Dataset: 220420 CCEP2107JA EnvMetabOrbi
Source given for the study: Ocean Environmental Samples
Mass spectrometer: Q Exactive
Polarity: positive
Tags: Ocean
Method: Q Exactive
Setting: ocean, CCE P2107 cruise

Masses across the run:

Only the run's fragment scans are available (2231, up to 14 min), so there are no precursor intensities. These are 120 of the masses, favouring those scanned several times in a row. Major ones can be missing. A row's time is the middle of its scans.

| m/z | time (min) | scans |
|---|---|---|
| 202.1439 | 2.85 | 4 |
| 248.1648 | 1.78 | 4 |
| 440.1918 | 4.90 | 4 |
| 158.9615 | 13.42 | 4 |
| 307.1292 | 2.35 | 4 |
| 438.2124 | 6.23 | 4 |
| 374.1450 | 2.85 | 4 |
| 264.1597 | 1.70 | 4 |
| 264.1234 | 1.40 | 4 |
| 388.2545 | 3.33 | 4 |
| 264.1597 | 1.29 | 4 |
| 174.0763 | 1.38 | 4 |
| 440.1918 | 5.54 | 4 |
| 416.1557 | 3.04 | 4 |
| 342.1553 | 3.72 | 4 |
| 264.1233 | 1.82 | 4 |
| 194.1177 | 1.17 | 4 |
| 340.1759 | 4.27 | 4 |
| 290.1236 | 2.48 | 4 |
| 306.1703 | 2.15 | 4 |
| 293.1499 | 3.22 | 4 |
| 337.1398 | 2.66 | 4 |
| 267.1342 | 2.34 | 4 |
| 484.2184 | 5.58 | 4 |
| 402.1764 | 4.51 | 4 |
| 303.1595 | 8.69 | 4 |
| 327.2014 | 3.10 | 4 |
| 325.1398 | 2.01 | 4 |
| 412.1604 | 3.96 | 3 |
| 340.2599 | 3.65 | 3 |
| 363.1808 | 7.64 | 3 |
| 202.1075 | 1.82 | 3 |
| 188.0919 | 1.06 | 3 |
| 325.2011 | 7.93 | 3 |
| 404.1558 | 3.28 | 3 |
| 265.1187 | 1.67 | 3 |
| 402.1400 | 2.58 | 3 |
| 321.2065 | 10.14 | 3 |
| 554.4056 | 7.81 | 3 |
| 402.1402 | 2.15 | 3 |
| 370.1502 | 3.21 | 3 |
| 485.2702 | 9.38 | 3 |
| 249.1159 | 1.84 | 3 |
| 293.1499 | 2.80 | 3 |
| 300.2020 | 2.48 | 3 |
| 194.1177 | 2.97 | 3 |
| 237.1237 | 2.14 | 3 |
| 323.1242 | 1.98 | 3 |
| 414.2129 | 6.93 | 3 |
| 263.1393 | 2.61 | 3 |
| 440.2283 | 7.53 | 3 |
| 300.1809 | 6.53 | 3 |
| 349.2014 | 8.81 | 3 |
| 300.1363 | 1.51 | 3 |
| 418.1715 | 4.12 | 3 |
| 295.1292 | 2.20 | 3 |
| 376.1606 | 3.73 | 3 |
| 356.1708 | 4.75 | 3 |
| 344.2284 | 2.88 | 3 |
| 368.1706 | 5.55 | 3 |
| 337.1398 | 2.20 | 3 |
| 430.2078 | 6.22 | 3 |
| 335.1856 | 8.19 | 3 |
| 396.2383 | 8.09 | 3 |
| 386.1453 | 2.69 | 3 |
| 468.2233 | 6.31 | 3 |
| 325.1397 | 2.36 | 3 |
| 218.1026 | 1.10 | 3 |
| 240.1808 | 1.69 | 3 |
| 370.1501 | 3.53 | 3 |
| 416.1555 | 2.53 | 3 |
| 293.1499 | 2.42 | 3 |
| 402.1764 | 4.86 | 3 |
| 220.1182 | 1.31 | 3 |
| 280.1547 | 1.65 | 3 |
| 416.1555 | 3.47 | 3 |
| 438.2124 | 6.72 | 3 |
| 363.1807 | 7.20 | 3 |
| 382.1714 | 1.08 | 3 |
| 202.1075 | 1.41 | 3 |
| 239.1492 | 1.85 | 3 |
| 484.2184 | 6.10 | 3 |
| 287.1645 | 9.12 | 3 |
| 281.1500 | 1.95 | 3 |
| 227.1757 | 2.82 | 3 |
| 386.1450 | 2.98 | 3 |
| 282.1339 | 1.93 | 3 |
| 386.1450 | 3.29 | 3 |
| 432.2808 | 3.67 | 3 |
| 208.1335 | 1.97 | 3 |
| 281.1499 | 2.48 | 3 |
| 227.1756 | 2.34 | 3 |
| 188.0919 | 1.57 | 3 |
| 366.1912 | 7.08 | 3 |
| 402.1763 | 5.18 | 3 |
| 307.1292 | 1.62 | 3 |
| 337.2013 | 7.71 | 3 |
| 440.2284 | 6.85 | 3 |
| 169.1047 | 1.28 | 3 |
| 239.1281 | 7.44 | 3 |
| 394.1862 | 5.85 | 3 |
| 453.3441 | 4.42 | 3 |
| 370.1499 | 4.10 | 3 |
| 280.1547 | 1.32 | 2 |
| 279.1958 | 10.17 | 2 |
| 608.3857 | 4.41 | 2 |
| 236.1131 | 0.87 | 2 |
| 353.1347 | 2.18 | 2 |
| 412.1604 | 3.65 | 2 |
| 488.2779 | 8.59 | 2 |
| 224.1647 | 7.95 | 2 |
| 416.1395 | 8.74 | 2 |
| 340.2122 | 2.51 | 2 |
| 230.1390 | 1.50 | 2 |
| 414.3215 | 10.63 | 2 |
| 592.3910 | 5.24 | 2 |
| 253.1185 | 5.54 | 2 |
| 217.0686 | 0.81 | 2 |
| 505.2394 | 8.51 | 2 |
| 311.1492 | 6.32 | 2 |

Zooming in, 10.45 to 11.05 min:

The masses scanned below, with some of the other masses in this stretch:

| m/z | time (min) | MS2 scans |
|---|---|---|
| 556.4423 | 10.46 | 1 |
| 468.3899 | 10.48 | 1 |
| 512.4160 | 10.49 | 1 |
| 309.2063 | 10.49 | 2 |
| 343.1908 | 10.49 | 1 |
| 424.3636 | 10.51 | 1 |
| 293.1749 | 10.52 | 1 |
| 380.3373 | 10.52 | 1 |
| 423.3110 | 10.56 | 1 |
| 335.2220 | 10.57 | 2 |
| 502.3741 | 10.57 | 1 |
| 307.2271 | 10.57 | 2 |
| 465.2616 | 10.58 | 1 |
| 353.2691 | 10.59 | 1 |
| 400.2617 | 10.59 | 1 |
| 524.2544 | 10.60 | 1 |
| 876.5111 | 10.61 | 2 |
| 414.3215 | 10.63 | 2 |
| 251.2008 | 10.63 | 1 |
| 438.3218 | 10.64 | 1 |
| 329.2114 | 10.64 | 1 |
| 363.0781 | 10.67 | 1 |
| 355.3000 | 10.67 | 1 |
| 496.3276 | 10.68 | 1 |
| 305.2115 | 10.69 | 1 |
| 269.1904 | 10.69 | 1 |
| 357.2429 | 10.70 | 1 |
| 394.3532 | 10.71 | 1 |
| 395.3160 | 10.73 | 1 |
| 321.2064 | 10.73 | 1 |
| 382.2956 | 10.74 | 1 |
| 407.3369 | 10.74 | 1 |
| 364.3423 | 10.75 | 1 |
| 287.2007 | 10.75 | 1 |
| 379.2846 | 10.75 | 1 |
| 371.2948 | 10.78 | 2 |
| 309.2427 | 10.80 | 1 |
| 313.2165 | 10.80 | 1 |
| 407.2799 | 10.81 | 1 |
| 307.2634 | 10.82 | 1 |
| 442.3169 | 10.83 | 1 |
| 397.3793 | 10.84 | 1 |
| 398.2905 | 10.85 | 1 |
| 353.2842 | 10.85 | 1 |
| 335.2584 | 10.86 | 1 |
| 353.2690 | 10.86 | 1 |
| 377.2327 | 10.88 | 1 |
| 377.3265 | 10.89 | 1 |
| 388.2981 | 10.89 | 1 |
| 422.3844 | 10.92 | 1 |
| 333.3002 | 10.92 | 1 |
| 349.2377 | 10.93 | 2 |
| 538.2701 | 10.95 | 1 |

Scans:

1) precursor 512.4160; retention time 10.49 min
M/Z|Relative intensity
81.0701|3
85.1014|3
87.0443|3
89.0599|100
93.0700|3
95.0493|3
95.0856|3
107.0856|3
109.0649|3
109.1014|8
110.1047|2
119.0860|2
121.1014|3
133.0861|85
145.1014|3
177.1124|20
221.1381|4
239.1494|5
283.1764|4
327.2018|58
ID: Ion C26H58NO8+, likely [M+NH4]+ of C26H54O8; structure open. (p = 0.93). Likely class: Organooxygen compounds.
Peaks: 327.2018: C14H31O8+ (C12H27N lost) | 283.1764: C12H27O7+ | 239.1494: C10H23O6+ | 221.1381: C10H21O5+ | 177.1124: C8H17O4+ | 109.1014: C8H13+ | 89.0599: C4H9O2+

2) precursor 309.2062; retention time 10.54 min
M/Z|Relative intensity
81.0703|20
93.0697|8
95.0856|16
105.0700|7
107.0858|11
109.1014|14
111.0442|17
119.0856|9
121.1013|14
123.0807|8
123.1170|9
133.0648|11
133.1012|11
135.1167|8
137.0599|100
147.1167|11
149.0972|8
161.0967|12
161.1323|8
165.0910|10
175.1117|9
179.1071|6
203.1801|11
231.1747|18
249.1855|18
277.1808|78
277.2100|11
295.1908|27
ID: Ion C18H29O4+, likely [M+H]+ of C18H28O4; structure open. (p = 0.79).
Peaks: 295.1908: C17H27O4+ (CH2 lost) | 277.1808: C17H25O3+ (CH4O lost) | 249.1855: C16H25O2+ (C2H4O2 lost) | 231.1747: C16H23O+ (C2H6O3 lost) | 203.1801: C15H23+ (C3H6O4 lost) | 179.1071: C11H15O2+ (C7H14O2 lost) | 175.1117: C12H15O+ (C6H14O3 lost) | 165.0910: C10H13O2+ (C8H16O2 lost) | 161.1323: C12H17+ (C6H12O4 lost) | 161.0967: C11H13O+ (C7H16O3 lost) | 149.0972: C10H13O+ (C8H16O3 lost) | 147.1167: C11H15+ (C7H14O4 lost) | 137.0599: C8H9O2+ (C10H20O2 lost) | 135.1167: C10H15+ (C8H14O4 lost) | 133.0648: C9H9O+ (C9H20O3 lost) | 123.1170: C9H15+ (C9H14O4 lost) | 123.0807: C8H11O+ (C10H18O3 lost) | 119.0856: C9H11+ (C9H18O4 lost) | 111.0442: C6H7O2+ (C12H22O2 lost) | 109.1014: C8H13+ | 107.0858: C8H11+ | 105.0700: C8H9+ | 95.0856: C7H11+ | 93.0697: C7H9+ | 81.0703: C6H9+

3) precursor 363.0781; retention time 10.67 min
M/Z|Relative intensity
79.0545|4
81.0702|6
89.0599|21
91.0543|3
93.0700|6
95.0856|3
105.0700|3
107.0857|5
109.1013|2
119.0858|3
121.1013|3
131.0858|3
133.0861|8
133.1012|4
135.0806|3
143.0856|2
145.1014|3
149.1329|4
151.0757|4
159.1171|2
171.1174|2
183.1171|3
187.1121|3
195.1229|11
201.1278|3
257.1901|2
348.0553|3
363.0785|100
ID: By mass alone: 159.1171 C12H15+, 151.0757 C9H11O2+, 149.1329 C11H17+, 143.0856 C11H11+, 135.0806 C9H11O+, 131.0858 C10H11+, 119.0858 C9H11+, 109.1013 C8H13+, 107.0857 C8H11+, 105.0700 C8H9+, 95.0856 C7H11+, 93.0700 C7H9+, 91.0543 C7H7+, 89.0599 C4H9O2+, 81.0702 C6H9+, 79.0545 C6H7+. Commonly read as 89.0599 (polyethylene glycol unit), though other structures fit. Formula candidates: C14H20ClN2O5S+, score 0.21. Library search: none.

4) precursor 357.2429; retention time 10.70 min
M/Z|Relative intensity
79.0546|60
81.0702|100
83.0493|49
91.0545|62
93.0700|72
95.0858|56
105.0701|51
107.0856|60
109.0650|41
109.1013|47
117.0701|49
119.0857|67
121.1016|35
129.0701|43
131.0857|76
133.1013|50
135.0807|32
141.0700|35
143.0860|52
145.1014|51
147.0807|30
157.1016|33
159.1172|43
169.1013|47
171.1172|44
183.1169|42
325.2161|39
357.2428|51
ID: Composition C23H33O3+; not identified further. (p = 1.00).
Peaks: 357.2428: C23H33O3+ (precursor) | 325.2161: C22H29O2+ (CH4O lost) | 183.1169: C14H15+ (C9H18O3 lost) | 171.1172: C13H15+ (C10H18O3 lost) | 169.1013: C13H13+ (C10H20O3 lost) | 159.1172: C12H15+ (C11H18O3 lost) | 157.1016: C12H13+ | 147.0807: C10H11O+ | 143.0860: C11H11+ | 141.0700: C11H9+ | 135.0807: C9H11O+ | 131.0857: C10H11+ | 129.0701: C10H9+ | 119.0857: C9H11+ | 117.0701: C9H9+ | 109.1013: C8H13+ | 109.0650: C7H9O+ | 107.0856: C8H11+ | 105.0701: C8H9+ | 95.0858: C7H11+ | 93.0700: C7H9+ | 91.0545: C7H7+ | 83.0493: C5H7O+ | 81.0702: C6H9+ | 79.0546: C6H7+

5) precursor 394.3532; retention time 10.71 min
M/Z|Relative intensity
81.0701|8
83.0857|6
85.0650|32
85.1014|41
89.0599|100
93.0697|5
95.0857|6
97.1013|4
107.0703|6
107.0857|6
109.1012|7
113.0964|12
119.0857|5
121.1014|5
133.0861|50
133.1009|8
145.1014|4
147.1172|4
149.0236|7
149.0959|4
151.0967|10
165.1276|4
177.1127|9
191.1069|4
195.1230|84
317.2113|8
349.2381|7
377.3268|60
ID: Ion C21H48NO5+, likely [M+NH4]+ of C21H44O5; structure open. (p = 0.94).
Structure candidates for C21H44O5 [M+NH4]+, most likely first: 2-[2-[2-(2-tridecoxyethoxy)ethoxy]ethoxy]ethanol, CCCCCCCCCCCCCOCCOCCOCCOCCO, p=39% | 2-[2-[2-[2-(11-methyldodecoxy)ethoxy]ethoxy]ethoxy]ethanol, CC(C)CCCCCCCCCCOCCOCCOCCOCCO, p=11% | CCCCCCCCCC(C)CCOCCOCCOCCOCCO (in silico), p=3% | other, p=47%
Peaks: 377.3268: C21H45O5+ (NH3 lost) | 195.1230: C8H19O5+ (C13H29N lost) | 165.1276: C11H17O+ | 151.0967: C6H15O4+ | 149.0959: C10H13O+ | 147.1172: C11H15+ | 119.0857: C9H11+ | 113.0964: C7H13O+ | 109.1012: C8H13+ | 107.0857: C8H11+ | 107.0703: C4H11O3+ | 97.1013: C7H13+ | 95.0857: C7H11+ | 93.0697: C7H9+ | 85.1014: C6H13+ | 85.0650: C5H9O+ | 83.0857: C6H11+ | 81.0701: C6H9+

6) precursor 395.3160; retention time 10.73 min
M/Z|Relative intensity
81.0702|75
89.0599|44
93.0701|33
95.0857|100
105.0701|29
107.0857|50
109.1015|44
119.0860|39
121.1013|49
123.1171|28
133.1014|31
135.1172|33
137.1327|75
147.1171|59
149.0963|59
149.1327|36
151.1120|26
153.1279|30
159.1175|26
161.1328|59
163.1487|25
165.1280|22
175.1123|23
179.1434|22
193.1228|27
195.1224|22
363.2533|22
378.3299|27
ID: Ion C24H43O4+, likely [M+H]+ of C24H42O4; structure open. (p = 0.83).
Peaks: 193.1228: C12H17O2+ | 179.1434: C12H19O+ | 175.1123: C12H15O+ | 165.1280: C11H17O+ | 163.1487: C12H19+ | 161.1328: C12H17+ | 159.1175: C12H15+ | 153.1279: C10H17O+ | 151.1120: C10H15O+ | 149.1327: C11H17+ | 149.0963: C10H13O+ | 147.1171: C11H15+ | 137.1327: C10H17+ | 135.1172: C10H15+ | 123.1171: C9H15+ | 119.0860: C9H11+ | 109.1015: C8H13+ | 107.0857: C8H11+ | 105.0701: C8H9+ | 95.0857: C7H11+ | 93.0701: C7H9+ | 81.0702: C6H9+

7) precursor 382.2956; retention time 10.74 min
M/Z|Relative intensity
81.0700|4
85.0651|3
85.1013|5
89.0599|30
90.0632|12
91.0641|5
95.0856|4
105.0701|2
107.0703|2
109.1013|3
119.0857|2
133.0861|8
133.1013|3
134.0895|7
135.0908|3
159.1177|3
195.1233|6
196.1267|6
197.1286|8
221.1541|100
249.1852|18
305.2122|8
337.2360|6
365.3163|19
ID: Ion C22H40NO4+, likely [M+NH4]+ of C22H36O4; structure open. (p = 0.84).
Peaks: 305.2122: C19H29O3+ | 249.1852: C16H25O2+ (C6H15NO2 lost) | 221.1541: C14H21O2+ (C8H19NO2 lost) | 95.0856: C7H11+ | 85.1013: C6H13+

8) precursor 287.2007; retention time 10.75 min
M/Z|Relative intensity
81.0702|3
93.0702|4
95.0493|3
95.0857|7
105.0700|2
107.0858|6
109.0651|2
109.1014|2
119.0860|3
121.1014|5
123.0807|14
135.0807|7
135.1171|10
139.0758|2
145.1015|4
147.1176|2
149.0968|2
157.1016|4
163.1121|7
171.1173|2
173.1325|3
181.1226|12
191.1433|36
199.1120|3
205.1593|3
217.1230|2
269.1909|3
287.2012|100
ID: Composition C19H27O2+; not identified further. (p = 1.00).
Peaks: 287.2012: C19H27O2+ (precursor) | 269.1909: C19H25O+ (H2O lost) | 217.1230: C14H17O2+ (C5H10 lost) | 205.1593: C14H21O+ (C5H6O lost) | 199.1120: C14H15O+ (C5H12O lost) | 191.1433: C13H19O+ (C6H8O lost) | 181.1226: C11H17O2+ (C8H10 lost) | 173.1325: C13H17+ (C6H10O2 lost) | 171.1173: C13H15+ (C6H12O2 lost) | 163.1121: C11H15O+ (C8H12O lost) | 157.1016: C12H13+ (C7H14O2 lost) | 149.0968: C10H13O+ (C9H14O lost) | 147.1176: C11H15+ (C8H12O2 lost) | 139.0758: C8H11O2+ (C11H16 lost) | 135.1171: C10H15+ (C9H12O2 lost) | 135.0807: C9H11O+ (C10H16O lost) | 123.0807: C8H11O+ (C11H16O lost) | 119.0860: C9H11+ (C10H16O2 lost) | 109.1014: C8H13+ (C11H14O2 lost) | 109.0651: C7H9O+ (C12H18O lost) | 107.0858: C8H11+ (C11H16O2 lost) | 105.0700: C8H9+ (C11H18O2 lost) | 95.0857: C7H11+ (C12H16O2 lost) | 95.0493: C6H7O+ (C13H20O lost) | 93.0702: C7H9+ (C12H18O2 lost) | 81.0702: C6H9+

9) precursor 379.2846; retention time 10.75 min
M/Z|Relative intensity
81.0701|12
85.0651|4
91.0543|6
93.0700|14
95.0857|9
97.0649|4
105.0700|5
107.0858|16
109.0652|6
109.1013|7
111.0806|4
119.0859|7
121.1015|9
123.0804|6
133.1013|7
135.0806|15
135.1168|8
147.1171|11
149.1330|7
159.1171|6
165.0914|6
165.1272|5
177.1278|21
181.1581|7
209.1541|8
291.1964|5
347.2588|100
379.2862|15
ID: Composition C23H39O4+; not identified further. (p = 0.99).
Peaks: 379.2862: C23H39O4+ (precursor) | 347.2588: C22H35O3+ (CH4O lost) | 291.1964: C18H27O3+ (C5H12O lost) | 209.1541: C13H21O2+ (C10H18O2 lost) | 181.1581: C12H21O+ (C11H18O3 lost) | 177.1278: C12H17O+ | 165.1272: C11H17O+ | 165.0914: C10H13O2+ | 159.1171: C12H15+ | 149.1330: C11H17+ | 147.1171: C11H15+ | 135.1168: C10H15+ | 135.0806: C9H11O+ | 123.0804: C8H11O+ | 119.0859: C9H11+ | 109.1013: C8H13+ | 109.0652: C7H9O+ | 107.0858: C8H11+ | 105.0700: C8H9+ | 97.0649: C6H9O+ | 95.0857: C7H11+ | 93.0700: C7H9+ | 91.0543: C7H7+ | 81.0701: C6H9+

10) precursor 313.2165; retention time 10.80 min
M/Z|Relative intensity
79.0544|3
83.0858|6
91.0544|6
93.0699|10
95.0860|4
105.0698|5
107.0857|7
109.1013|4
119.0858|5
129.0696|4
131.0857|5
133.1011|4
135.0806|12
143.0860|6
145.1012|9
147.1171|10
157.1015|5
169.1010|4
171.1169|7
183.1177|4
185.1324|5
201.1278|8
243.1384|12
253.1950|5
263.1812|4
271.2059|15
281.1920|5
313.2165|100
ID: Composition C21H29O2+; not identified further. (p = 1.00).
Peaks: 313.2165: C21H29O2+ (precursor) | 271.2059: C19H27O+ (C2H2O lost) | 253.1950: C19H25+ (C2H4O2 lost) | 243.1384: C16H19O2+ (C5H10 lost) | 201.1278: C14H17O+ (C7H12O lost) | 185.1324: C14H17+ (C7H12O2 lost) | 183.1177: C14H15+ (C7H14O2 lost) | 171.1169: C13H15+ (C8H14O2 lost) | 169.1010: C13H13+ (C8H16O2 lost) | 157.1015: C12H13+ (C9H16O2 lost) | 147.1171: C11H15+ (C10H14O2 lost) | 143.0860: C11H11+ (C10H18O2 lost) | 135.0806: C9H11O+ (C12H18O lost) | 131.0857: C10H11+ (C11H18O2 lost) | 129.0696: C10H9+ (C11H20O2 lost) | 119.0858: C9H11+ (C12H18O2 lost) | 109.1013: C8H13+ | 107.0857: C8H11+ | 105.0698: C8H9+ | 95.0860: C7H11+ | 93.0699: C7H9+ | 91.0544: C7H7+ | 83.0858: C6H11+ | 79.0544: C6H7+

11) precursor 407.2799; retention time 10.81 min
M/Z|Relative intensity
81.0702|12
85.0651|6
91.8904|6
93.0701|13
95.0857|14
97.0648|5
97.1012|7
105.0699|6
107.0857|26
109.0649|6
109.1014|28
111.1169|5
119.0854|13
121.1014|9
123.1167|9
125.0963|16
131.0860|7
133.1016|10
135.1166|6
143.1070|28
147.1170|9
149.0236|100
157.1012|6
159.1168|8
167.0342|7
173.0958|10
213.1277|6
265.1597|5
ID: Composition C24H39O5+; not identified further. (p = 0.94).
Peaks: 213.1277: C15H17O+ | 173.0958: C12H13O+ | 167.0342: C8H7O4+ | 159.1168: C12H15+ | 157.1012: C12H13+ | 149.0236: C8H5O3+ | 147.1170: C11H15+ | 143.1070: C8H15O2+ | 135.1166: C10H15+ | 131.0860: C10H11+ | 125.0963: C8H13O+ | 123.1167: C9H15+ | 119.0854: C9H11+ | 111.1169: C8H15+ | 109.1014: C8H13+ | 109.0649: C7H9O+ | 107.0857: C8H11+ | 105.0699: C8H9+ | 97.1012: C7H13+ | 97.0648: C6H9O+ | 95.0857: C7H11+ | 93.0701: C7H9+ | 85.0651: C5H9O+ | 81.0702: C6H9+

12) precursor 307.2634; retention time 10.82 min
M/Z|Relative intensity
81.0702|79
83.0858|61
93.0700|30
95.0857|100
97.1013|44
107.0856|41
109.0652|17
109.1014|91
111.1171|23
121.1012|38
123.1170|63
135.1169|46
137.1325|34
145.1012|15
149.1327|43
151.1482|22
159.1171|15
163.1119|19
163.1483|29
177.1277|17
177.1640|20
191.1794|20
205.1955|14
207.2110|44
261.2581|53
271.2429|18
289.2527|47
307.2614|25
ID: Ion C20H35O2+, likely [M+H]+ of C20H34O2; structure open. (p = 0.79).
Peaks: 307.2614: C20H35O2+ (precursor) | 289.2527: C20H33O+ (H2O lost) | 271.2429: C20H31+ (2 H2O lost) | 261.2581: C19H33+ (CH2O2 lost) | 207.2110: C15H27+ (C5H8O2 lost) | 205.1955: C15H25+ (C5H10O2 lost) | 191.1794: C14H23+ (C6H12O2 lost) | 177.1640: C13H21+ (C7H14O2 lost) | 177.1277: C12H17O+ (C8H18O lost) | 163.1483: C12H19+ (C8H16O2 lost) | 163.1119: C11H15O+ (C9H20O lost) | 159.1171: C12H15+ | 151.1482: C11H19+ (C9H16O2 lost) | 149.1327: C11H17+ (C9H18O2 lost) | 137.1325: C10H17+ (C10H18O2 lost) | 135.1169: C10H15+ (C10H20O2 lost) | 123.1170: C9H15+ (C11H20O2 lost) | 111.1171: C8H15+ (C12H20O2 lost) | 109.1014: C8H13+ (C12H22O2 lost) | 109.0652: C7H9O+ (C13H26O lost) | 107.0856: C8H11+ | 97.1013: C7H13+ | 95.0857: C7H11+ | 93.0700: C7H9+ | 83.0858: C6H11+ | 81.0702: C6H9+

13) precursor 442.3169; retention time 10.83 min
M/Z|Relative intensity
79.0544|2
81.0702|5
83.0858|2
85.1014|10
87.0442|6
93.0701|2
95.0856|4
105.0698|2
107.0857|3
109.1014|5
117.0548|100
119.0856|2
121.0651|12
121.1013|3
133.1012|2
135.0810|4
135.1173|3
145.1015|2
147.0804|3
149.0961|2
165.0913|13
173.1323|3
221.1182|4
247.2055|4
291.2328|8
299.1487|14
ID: [M+NH4]+ of C24H40O6; a weak lead is CCCCCCCCCc1ccc(OCCOCCOCCOCC(=O)OC)cc1 or something close to it. (p = 0.51).
Structure candidates for C24H40O6 [M+NH4]+, most likely first: CCCCCCCCCc1ccc(OCCOCCOCCOCC(=O)OC)cc1, p=17% | other, p=83%
Peaks: 299.1487: C15H23O6+ (C9H21N lost) | 291.2328: C19H31O2+ (C5H13NO4 lost) | 247.2055: C17H27O+ (C7H17NO5 lost) | 165.0913: C10H13O2+ | 121.0651: C8H9O+ | 117.0548: C5H9O3+ | 109.1014: C8H13+ | 87.0442: C4H7O2+ | 85.1014: C6H13+ | 81.0702: C6H9+

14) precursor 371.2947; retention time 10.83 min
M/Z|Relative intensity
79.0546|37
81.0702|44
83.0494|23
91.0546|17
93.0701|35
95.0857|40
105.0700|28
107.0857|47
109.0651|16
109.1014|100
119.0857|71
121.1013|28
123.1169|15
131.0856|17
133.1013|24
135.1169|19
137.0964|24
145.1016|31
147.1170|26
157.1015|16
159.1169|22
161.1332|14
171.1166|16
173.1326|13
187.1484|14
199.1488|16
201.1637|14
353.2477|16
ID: Composition C25H39O2+; not identified further. (p = 1.00).
Peaks: 201.1637: C15H21+ (C10H18O2 lost) | 199.1488: C15H19+ (C10H20O2 lost) | 187.1484: C14H19+ (C11H20O2 lost) | 173.1326: C13H17+ (C12H22O2 lost) | 171.1166: C13H15+ | 161.1332: C12H17+ | 159.1169: C12H15+ | 157.1015: C12H13+ | 147.1170: C11H15+ | 137.0964: C9H13O+ | 135.1169: C10H15+ | 131.0856: C10H11+ | 123.1169: C9H15+ | 119.0857: C9H11+ | 109.1014: C8H13+ | 109.0651: C7H9O+ | 107.0857: C8H11+ | 105.0700: C8H9+ | 95.0857: C7H11+ | 93.0701: C7H9+ | 91.0546: C7H7+ | 83.0494: C5H7O+ | 81.0702: C6H9+ | 79.0546: C6H7+

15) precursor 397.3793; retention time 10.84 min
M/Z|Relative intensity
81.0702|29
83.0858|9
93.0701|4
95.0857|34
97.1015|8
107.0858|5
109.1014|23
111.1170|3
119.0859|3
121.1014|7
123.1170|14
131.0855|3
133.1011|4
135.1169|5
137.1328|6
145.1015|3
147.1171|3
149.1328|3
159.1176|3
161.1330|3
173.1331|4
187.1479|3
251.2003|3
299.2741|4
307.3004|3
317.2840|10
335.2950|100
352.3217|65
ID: Losses from the precursor: C2H7N to 352.3217. By mass alone: 137.1328 C10H17+, 135.1169 C10H15+, 123.1170 C9H15+, 109.1014 C8H13+, 97.1015 C7H13+, 95.0857 C7H11+, 83.0858 C6H11+, 81.0702 C6H9+. Formula candidates: C24H49N2O2+, score 0.28. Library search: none.

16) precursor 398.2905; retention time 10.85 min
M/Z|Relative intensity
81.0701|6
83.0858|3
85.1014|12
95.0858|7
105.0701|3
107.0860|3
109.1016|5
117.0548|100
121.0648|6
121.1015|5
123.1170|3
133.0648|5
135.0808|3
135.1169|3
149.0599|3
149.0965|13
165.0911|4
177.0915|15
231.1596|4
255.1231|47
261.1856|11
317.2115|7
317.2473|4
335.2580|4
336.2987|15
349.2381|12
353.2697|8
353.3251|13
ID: Ion C22H40NO5+, likely [M+NH4]+ of C22H36O5; structure open. (p = 0.91).
Peaks: 353.2697: C21H37O4+ (CH3NO lost) | 349.2381: C21H33O4+ | 317.2115: C20H29O3+ | 255.1231: C13H19O5+ (C9H21N lost) | 177.0915: C11H13O2+ | 165.0911: C10H13O2+ | 149.0965: C10H13O+ | 133.0648: C9H9O+ | 121.0648: C8H9O+ | 117.0548: C5H9O3+ | 109.1016: C8H13+ | 95.0858: C7H11+ | 85.1014: C6H13+ | 81.0701: C6H9+

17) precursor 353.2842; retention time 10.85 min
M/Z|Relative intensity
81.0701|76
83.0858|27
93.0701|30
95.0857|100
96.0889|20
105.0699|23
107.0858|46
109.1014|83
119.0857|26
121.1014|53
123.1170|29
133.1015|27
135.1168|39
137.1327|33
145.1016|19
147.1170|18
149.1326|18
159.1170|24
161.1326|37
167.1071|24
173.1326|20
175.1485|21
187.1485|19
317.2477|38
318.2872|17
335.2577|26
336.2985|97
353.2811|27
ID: Composition C25H37O+; not identified further. Another ion of the same compound would help confirm this. (p = 0.96).
Peaks: 353.2811: C25H37O+ (precursor) | 187.1485: C14H19+ (C11H18O lost) | 175.1485: C13H19+ (C12H18O lost) | 173.1326: C13H17+ (C12H20O lost) | 161.1326: C12H17+ (C13H20O lost) | 159.1170: C12H15+ (C13H22O lost) | 149.1326: C11H17+ | 147.1170: C11H15+ | 137.1327: C10H17+ | 135.1168: C10H15+ | 123.1170: C9H15+ | 119.0857: C9H11+ | 109.1014: C8H13+ | 107.0858: C8H11+ | 105.0699: C8H9+ | 95.0857: C7H11+ | 93.0701: C7H9+ | 83.0858: C6H11+ | 81.0701: C6H9+

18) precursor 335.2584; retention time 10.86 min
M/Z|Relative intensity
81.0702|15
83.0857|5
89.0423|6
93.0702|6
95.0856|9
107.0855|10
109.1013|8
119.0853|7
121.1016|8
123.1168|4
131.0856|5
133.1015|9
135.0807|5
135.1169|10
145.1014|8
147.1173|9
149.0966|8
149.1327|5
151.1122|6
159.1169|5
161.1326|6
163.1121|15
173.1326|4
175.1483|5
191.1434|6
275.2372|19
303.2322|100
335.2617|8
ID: Composition C21H35O3+; not identified further. (p = 1.00).
Peaks: 335.2617: C21H35O3+ (precursor) | 303.2322: C20H31O2+ (CH4O lost) | 275.2372: C19H31O+ (C2H4O2 lost) | 191.1434: C13H19O+ (C8H16O2 lost) | 175.1483: C13H19+ (C8H16O3 lost) | 173.1326: C13H17+ (C8H18O3 lost) | 163.1121: C11H15O+ (C10H20O2 lost) | 161.1326: C12H17+ (C9H18O3 lost) | 159.1169: C12H15+ (C9H20O3 lost) | 151.1122: C10H15O+ (C11H20O2 lost) | 149.1327: C11H17+ (C10H18O3 lost) | 149.0966: C10H13O+ (C11H22O2 lost) | 147.1173: C11H15+ (C10H20O3 lost) | 135.1169: C10H15+ | 135.0807: C9H11O+ | 131.0856: C10H11+ | 123.1168: C9H15+ | 119.0853: C9H11+ | 109.1013: C8H13+ | 107.0855: C8H11+ | 95.0856: C7H11+ | 93.0702: C7H9+ | 83.0857: C6H11+ | 81.0702: C6H9+

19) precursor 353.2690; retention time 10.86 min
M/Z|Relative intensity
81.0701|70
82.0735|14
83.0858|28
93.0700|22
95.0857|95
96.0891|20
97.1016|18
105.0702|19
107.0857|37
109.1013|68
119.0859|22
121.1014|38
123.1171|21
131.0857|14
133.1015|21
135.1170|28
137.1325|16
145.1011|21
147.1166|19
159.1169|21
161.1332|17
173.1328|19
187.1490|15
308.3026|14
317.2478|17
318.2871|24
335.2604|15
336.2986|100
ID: Ion C21H37O4+, likely [M+H]+ of C21H36O4; structure open. (p = 0.85).
Peaks: 317.2478: C21H33O2+ (2 H2O lost) | 187.1490: C14H19+ | 173.1328: C13H17+ | 161.1332: C12H17+ (C9H20O4 lost) | 159.1169: C12H15+ | 147.1166: C11H15+ | 137.1325: C10H17+ | 135.1170: C10H15+ | 131.0857: C10H11+ | 123.1171: C9H15+ | 119.0859: C9H11+ | 109.1013: C8H13+ | 107.0857: C8H11+ | 105.0702: C8H9+ | 97.1016: C7H13+ | 95.0857: C7H11+ | 93.0700: C7H9+ | 83.0858: C6H11+ | 81.0701: C6H9+

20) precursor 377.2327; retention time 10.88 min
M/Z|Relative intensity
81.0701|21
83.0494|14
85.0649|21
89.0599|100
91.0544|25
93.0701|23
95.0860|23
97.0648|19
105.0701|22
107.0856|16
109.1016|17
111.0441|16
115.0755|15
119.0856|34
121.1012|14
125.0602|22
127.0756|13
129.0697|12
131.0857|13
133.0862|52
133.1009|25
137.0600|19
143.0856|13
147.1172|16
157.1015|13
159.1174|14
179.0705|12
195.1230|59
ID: Ion C22H33O5+, likely [M+H]+ of C22H32O5; structure open. (p = 0.86).
Peaks: 195.1230: C8H19O5+ (C14H14 lost) | 179.0705: C10H11O3+ (C12H22O2 lost) | 159.1174: C12H15+ | 157.1015: C12H13+ | 147.1172: C11H15+ | 143.0856: C11H11+ | 137.0600: C8H9O2+ | 131.0857: C10H11+ | 129.0697: C10H9+ | 127.0756: C7H11O2+ | 125.0602: C7H9O2+ | 119.0856: C9H11+ | 115.0755: C6H11O2+ | 111.0441: C6H7O2+ | 109.1016: C8H13+ | 107.0856: C8H11+ | 105.0701: C8H9+ | 97.0648: C6H9O+ | 95.0860: C7H11+ | 93.0701: C7H9+ | 91.0544: C7H7+ | 85.0649: C5H9O+ | 83.0494: C5H7O+ | 81.0701: C6H9+

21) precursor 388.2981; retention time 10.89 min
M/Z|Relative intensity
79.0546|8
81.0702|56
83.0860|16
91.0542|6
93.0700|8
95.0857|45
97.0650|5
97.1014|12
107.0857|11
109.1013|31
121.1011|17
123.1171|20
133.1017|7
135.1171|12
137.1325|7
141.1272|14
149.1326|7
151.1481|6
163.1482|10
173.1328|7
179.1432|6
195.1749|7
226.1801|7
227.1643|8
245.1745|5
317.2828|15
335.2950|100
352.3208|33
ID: Losses from the precursor: HCl to 352.3208. By mass alone: 173.1328 C13H17+, 163.1482 C12H19+, 151.1481 C11H19+, 149.1326 C11H17+, 141.1272 C9H17O+, 137.1325 C10H17+, 135.1171 C10H15+, 123.1171 C9H15+, 109.1013 C8H13+, 107.0857 C8H11+, 97.1014 C7H13+, 97.0650 C6H9O+, 95.0857 C7H11+, 93.0700 C7H9+, 91.0542 C7H7+, 83.0860 C6H11+, 81.0702 C6H9+, 79.0546 C6H7+. Formula candidates: C21H43NO3P+, score 0.10. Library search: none.

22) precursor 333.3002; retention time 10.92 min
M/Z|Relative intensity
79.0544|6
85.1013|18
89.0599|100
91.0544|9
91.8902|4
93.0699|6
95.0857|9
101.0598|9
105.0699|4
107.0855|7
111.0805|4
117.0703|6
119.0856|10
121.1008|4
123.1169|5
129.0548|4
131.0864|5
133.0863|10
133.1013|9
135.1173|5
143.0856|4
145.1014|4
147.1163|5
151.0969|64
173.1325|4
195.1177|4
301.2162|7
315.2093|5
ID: Ion C19H41O4+, likely [M+H]+ of C19H40O4; structure open. (p = 0.96). Likely class: Organooxygen compounds.
Structure candidates for C19H40O4 [M+H]+, most likely first: 2-[2-(2-tridecoxyethoxy)ethoxy]ethanol, CCCCCCCCCCCCCOCCOCCOCCO, p=51% | other, p=49%
Peaks: 151.0969: C6H15O4+ (C13H26 lost) | 147.1163: C11H15+ | 135.1173: C10H15+ | 123.1169: C9H15+ | 119.0856: C9H11+ | 111.0805: C7H11O+ | 107.0855: C8H11+ | 105.0699: C8H9+ | 101.0598: C5H9O2+ | 95.0857: C7H11+ | 93.0699: C7H9+ | 91.0544: C7H7+ | 85.1013: C6H13+ | 79.0544: C6H7+

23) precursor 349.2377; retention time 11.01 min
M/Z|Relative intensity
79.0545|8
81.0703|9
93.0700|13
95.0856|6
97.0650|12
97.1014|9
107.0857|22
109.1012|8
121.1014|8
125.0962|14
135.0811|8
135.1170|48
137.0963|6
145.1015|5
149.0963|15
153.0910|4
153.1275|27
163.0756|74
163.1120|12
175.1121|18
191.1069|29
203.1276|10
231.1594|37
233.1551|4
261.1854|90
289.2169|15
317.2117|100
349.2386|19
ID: Ion C21H33O4+, likely [M+H]+ of C21H32O4; structure open. (p = 0.90).
Peaks: 349.2386: C21H33O4+ (precursor) | 317.2117: C20H29O3+ (CH4O lost) | 289.2169: C19H29O2+ (C2H4O2 lost) | 261.1854: C17H25O2+ (C4H8O2 lost) | 231.1594: C12H23O4+ (C9H10 lost) | 203.1276: C10H19O4+ (C11H14 lost) | 191.1069: C12H15O2+ (C9H18O2 lost) | 175.1121: C12H15O+ (C9H18O3 lost) | 163.1120: C11H15O+ (C10H18O3 lost) | 163.0756: C10H11O2+ (C11H22O2 lost) | 153.1275: C10H17O+ (C11H16O3 lost) | 153.0910: C9H13O2+ (C12H20O2 lost) | 149.0963: C10H13O+ | 137.0963: C9H13O+ | 135.1170: C10H15+ | 135.0811: C9H11O+ | 125.0962: C8H13O+ | 109.1012: C8H13+ | 107.0857: C8H11+ | 97.1014: C7H13+ | 97.0650: C6H9O+ | 95.0856: C7H11+ | 93.0700: C7H9+ | 81.0703: C6H9+ | 79.0545: C6H7+

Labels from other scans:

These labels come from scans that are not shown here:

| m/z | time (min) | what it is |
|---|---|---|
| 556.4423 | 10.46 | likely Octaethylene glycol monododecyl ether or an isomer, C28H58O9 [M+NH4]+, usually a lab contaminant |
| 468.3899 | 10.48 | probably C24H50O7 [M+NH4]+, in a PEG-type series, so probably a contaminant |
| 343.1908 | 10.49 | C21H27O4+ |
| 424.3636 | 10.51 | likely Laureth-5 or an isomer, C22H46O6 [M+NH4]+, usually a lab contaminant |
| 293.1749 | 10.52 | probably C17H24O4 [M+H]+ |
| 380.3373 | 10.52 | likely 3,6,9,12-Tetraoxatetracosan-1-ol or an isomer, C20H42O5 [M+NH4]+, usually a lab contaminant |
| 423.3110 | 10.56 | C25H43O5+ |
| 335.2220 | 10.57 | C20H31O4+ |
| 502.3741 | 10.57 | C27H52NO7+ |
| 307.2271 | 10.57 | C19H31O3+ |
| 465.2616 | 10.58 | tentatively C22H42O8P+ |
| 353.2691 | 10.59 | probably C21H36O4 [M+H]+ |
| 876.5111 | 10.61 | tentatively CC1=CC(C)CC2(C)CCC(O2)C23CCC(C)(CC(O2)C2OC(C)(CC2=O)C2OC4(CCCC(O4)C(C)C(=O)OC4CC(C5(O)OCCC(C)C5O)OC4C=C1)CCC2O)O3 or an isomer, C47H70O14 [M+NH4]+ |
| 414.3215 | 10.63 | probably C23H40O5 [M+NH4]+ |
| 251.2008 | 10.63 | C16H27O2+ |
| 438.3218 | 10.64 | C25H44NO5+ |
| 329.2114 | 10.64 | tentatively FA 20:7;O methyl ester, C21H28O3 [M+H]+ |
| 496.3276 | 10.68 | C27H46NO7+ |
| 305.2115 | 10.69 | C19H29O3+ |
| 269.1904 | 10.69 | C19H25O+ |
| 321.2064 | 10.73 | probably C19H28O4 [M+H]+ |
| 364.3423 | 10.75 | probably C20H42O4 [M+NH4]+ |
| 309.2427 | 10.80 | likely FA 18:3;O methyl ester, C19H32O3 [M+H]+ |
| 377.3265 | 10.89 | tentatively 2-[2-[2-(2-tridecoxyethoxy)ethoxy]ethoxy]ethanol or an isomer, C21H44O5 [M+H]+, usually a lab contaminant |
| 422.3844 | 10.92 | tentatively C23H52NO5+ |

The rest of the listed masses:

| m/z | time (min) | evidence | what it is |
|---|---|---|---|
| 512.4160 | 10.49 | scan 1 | probably C26H54O8 [M+NH4]+, in a PEG-type series, so probably a contaminant |
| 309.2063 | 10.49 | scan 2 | probably C18H28O4 [M+H]+ |
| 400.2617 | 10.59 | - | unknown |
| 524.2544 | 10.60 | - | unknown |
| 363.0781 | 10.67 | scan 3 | unknown |
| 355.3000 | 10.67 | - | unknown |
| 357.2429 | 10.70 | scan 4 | C23H33O3+ |
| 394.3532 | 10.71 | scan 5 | probably C21H44O5 [M+NH4]+ |
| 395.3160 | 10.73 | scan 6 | probably C24H42O4 [M+H]+ |
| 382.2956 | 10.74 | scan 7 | probably C22H36O4 [M+NH4]+ |
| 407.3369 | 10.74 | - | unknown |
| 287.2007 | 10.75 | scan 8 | C19H27O2+ |
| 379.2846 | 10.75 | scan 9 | C23H39O4+ |
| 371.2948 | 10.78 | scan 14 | C25H39O2+ |
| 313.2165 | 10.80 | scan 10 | C21H29O2+ |
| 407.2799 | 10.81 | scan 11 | C24H39O5+ |
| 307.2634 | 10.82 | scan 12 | probably C20H34O2 [M+H]+ |
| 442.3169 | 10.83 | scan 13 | tentatively CCCCCCCCCc1ccc(OCCOCCOCCOCC(=O)OC)cc1 or an isomer, C24H40O6 [M+NH4]+, usually a lab contaminant |
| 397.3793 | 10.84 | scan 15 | unknown |
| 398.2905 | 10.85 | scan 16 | probably C22H36O5 [M+NH4]+ |
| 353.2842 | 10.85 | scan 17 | probably C25H37O+ |
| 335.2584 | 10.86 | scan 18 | C21H35O3+ |
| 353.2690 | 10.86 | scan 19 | probably C21H36O4 [M+H]+ |
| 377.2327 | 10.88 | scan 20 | probably C22H32O5 [M+H]+ |
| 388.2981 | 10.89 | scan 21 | unknown |
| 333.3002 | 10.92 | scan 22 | probably C19H40O4 [M+H]+ |
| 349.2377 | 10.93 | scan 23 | probably C21H32O4 [M+H]+ |
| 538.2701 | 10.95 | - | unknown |